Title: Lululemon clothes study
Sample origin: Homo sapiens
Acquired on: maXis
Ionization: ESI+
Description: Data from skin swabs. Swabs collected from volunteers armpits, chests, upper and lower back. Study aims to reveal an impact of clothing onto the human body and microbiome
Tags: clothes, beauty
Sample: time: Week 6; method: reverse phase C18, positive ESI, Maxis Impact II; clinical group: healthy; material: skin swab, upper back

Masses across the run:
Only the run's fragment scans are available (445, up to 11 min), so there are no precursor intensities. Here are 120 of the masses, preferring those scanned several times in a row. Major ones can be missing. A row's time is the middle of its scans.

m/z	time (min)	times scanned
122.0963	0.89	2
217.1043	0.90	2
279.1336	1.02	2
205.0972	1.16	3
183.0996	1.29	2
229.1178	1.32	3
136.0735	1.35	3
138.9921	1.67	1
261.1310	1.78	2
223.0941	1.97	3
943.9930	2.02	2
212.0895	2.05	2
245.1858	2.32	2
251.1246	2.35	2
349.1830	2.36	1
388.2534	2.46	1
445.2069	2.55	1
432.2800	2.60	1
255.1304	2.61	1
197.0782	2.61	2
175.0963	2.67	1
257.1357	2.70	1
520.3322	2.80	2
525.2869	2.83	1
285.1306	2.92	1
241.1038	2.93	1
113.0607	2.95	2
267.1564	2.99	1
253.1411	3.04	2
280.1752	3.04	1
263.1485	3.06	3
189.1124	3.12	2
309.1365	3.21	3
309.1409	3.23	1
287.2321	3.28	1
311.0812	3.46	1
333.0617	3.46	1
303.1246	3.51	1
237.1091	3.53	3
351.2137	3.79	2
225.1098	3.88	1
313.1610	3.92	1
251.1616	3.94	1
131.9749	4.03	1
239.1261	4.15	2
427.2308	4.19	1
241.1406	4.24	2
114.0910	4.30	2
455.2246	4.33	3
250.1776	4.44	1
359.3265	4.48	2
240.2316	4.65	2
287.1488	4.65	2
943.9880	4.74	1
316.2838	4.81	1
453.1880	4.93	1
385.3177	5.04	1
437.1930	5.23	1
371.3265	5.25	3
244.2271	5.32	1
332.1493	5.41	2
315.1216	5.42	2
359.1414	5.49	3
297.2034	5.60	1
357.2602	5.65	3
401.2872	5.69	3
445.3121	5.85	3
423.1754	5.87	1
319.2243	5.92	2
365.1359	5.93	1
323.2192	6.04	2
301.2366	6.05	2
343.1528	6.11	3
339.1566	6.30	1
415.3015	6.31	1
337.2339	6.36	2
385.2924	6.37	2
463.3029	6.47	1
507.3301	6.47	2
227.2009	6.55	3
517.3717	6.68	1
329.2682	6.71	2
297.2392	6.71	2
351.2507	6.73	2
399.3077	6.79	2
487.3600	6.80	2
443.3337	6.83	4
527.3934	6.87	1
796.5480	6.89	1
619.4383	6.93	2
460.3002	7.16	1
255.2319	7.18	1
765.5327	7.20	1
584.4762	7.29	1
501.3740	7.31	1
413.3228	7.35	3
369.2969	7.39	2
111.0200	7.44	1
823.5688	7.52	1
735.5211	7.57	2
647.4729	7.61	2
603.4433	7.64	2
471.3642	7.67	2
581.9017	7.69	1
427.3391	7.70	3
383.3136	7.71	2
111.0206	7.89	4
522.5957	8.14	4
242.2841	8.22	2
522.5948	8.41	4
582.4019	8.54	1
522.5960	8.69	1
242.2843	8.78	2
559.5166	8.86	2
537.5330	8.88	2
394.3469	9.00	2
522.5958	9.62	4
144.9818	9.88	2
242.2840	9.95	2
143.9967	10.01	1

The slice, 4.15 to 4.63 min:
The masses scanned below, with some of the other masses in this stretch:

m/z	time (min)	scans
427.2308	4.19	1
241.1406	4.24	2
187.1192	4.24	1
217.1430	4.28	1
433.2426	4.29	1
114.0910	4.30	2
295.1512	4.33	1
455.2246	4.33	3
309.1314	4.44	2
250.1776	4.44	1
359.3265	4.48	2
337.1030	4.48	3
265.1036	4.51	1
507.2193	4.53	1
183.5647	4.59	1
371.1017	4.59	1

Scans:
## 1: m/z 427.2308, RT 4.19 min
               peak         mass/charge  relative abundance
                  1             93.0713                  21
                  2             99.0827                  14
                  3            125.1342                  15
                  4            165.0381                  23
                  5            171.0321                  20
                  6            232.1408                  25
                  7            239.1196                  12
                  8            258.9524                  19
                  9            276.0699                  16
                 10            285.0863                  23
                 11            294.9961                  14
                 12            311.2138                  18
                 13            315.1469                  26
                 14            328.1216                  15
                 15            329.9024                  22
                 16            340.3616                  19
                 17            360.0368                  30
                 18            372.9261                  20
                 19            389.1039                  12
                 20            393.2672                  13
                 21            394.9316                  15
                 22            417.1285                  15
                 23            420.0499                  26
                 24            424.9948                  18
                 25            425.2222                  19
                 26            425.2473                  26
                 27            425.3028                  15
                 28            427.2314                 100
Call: The ion is C20H36NaO8+. Another ion of the same compound would help confirm this. Much of the strong signal is not assigned to this ion.

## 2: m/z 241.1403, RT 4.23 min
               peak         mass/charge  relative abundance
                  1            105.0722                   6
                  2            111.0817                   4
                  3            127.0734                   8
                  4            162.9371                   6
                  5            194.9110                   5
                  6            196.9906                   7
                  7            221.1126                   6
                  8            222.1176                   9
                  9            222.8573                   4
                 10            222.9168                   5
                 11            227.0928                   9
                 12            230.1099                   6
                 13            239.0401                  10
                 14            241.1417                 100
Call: The ion is C11H22NaO4+. Another ion of the same compound would help confirm this.

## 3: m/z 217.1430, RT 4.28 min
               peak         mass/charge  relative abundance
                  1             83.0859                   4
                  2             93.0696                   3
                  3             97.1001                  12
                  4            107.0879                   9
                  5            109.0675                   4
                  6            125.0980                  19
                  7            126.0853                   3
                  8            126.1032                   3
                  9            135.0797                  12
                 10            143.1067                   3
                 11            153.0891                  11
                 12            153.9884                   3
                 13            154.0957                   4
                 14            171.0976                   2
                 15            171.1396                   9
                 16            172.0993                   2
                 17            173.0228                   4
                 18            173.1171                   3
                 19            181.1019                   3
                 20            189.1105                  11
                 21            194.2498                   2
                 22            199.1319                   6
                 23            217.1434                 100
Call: Ion C11H21O4+, likely [M+H]+ of C11H20O4; structure open. This scan alone may not settle the call. Confidence 0.92.
Assigned peaks:
217.1434 = C11H21O4+ (precursor)
199.1319 = C11H19O3+ (loss of H2O)
189.1105 = C9H17O4+ (loss of C2H4)
173.1171 = C9H17O3+ (loss of C2H4O)
171.1396 = C10H19O2+ (loss of CH2O2)
143.1067 = C8H15O2+ (loss of C3H6O2)
135.0797 = C9H11O+
125.0980 = C8H13O+ (loss of C3H8O3)
97.1001 = C7H13+
93.0696 = C7H9+
83.0859 = C6H11+
Structure candidates for C11H20O4 [M+H]+, most likely first:
azelaic acid monoethyl ester, CCOC(=O)CCCCCCCC(=O)O, p=49%
Undecanedioic acid, O=C(O)CCCCCCCCCC(=O)O, p=3%
not listed, p=48%

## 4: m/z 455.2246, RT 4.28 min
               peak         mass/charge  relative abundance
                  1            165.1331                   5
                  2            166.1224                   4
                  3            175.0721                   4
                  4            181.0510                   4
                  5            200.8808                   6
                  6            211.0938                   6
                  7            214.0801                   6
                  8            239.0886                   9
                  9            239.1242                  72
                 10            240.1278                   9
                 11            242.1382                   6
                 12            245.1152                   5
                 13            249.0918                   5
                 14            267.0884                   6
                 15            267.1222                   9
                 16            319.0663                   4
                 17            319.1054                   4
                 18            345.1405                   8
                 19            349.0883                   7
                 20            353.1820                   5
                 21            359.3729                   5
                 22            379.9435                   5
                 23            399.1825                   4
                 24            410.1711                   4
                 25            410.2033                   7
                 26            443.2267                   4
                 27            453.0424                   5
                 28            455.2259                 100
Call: Tentative composition C21H36NaO9+.
Assigned peaks:
353.1820 = C15H29O9+
319.1054 = C13H19O9+
239.1242 = C11H20NaO4+
239.0886 = C10H16NaO5+
211.0938 = C9H16NaO4+
181.0510 = C9H9O4+
175.0721 = C9H12NaO2+

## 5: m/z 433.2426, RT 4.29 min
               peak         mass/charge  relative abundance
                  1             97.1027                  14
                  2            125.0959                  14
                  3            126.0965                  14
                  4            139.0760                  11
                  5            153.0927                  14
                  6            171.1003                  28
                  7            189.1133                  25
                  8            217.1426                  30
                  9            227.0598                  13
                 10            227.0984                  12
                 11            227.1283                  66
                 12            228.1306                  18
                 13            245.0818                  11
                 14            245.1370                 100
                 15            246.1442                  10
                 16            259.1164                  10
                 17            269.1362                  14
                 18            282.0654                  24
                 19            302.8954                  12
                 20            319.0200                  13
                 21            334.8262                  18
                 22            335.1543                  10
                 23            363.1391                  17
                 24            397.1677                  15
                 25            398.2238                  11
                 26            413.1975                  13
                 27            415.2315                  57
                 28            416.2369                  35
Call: Tentative composition C21H37O9+.
Assigned peaks:
415.2315 = C21H35O8+ (loss of H2O)
269.1362 = C14H21O5+
259.1164 = C12H19O6+
245.1370 = C12H21O5+
227.1283 = C12H19O4+
217.1426 = C11H21O4+
189.1133 = C9H17O4+
171.1003 = C9H15O3+
153.0927 = C9H13O2+
139.0760 = C8H11O2+
125.0959 = C8H13O+
97.1027 = C7H13+

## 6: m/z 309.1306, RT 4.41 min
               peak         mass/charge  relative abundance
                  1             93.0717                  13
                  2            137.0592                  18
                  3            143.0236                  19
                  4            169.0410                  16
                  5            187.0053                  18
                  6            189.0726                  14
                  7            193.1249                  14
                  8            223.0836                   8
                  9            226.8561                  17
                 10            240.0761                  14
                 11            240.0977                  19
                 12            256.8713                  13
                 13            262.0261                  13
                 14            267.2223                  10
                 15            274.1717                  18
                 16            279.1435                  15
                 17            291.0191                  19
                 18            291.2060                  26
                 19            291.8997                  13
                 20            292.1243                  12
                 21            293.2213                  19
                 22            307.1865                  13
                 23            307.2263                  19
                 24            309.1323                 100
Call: Tentative composition C14H22NaO6+. Another ion of the same compound would help confirm this. Much of the strong signal is not assigned to this ion.

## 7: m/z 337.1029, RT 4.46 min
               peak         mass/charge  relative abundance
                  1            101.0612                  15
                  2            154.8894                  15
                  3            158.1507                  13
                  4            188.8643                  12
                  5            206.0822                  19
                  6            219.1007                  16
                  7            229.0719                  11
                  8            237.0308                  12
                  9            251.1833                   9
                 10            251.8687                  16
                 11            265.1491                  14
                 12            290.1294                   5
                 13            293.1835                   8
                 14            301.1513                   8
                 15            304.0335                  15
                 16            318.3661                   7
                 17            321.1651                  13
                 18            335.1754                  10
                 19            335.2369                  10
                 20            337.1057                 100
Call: Tentative composition C18H18NaO5+. Another ion of the same compound would help confirm this.

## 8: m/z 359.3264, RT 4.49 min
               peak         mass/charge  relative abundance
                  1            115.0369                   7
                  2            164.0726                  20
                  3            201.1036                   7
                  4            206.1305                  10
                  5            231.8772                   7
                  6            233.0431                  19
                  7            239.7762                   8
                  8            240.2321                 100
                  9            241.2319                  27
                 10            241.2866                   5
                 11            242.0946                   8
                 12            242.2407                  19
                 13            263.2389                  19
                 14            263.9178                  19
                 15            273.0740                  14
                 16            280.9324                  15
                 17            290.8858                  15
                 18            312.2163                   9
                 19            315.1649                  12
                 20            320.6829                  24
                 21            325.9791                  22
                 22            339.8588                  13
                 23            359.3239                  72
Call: The ion is C20H43N2O3+. This scan alone may not settle the call.

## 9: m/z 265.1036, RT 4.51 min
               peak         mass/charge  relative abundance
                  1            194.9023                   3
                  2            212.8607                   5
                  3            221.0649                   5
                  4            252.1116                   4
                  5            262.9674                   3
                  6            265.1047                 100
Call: Tentative composition C12H18NaO5+. Another ion of the same compound would help confirm this.

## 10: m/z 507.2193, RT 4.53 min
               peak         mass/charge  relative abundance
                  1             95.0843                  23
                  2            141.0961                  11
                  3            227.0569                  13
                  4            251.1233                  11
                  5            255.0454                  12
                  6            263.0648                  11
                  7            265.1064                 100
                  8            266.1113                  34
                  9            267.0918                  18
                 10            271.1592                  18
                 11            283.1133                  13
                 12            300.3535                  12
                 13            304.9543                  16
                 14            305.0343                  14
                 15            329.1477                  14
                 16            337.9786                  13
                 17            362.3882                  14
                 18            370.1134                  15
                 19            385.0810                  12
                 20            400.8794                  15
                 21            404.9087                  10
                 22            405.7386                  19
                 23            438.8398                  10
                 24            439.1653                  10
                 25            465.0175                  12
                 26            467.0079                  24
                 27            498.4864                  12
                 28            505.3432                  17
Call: Tentative formulas, best first: C21H35N2O12+ 0.14.

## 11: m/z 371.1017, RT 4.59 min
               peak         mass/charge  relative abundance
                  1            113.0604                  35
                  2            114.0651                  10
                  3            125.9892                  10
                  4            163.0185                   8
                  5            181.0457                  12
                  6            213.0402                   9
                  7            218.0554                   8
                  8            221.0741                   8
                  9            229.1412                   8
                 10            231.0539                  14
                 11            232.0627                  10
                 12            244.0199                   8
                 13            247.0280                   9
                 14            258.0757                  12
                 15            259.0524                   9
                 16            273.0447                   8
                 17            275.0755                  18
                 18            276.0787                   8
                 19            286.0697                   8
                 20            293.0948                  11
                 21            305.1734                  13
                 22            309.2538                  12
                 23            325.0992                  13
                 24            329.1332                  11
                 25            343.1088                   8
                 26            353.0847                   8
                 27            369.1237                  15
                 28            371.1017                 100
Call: Mass differences fit CO to 343.1088, CH2O2 to 325.0992.

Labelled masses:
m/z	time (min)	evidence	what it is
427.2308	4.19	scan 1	probably C20H36NaO8+ (the spectrum may be mixed)
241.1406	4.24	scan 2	probably C11H22NaO4+
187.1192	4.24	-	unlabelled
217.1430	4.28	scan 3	probably C11H20O4 [M+H]+
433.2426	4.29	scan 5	tentatively C21H37O9+
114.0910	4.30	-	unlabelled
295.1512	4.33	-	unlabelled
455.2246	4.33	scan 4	tentatively C21H36NaO9+
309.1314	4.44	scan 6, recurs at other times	tentatively C14H22NaO6+ (the spectrum may be mixed) (perhaps background, or a peak's tail)
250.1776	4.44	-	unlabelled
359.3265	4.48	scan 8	probably C20H43N2O3+
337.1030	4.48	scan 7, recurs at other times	tentatively C18H18NaO5+ (perhaps background, or a peak's tail)
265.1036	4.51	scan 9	tentatively C12H18NaO5+
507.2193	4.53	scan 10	unlabelled
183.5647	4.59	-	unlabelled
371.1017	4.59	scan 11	unlabelled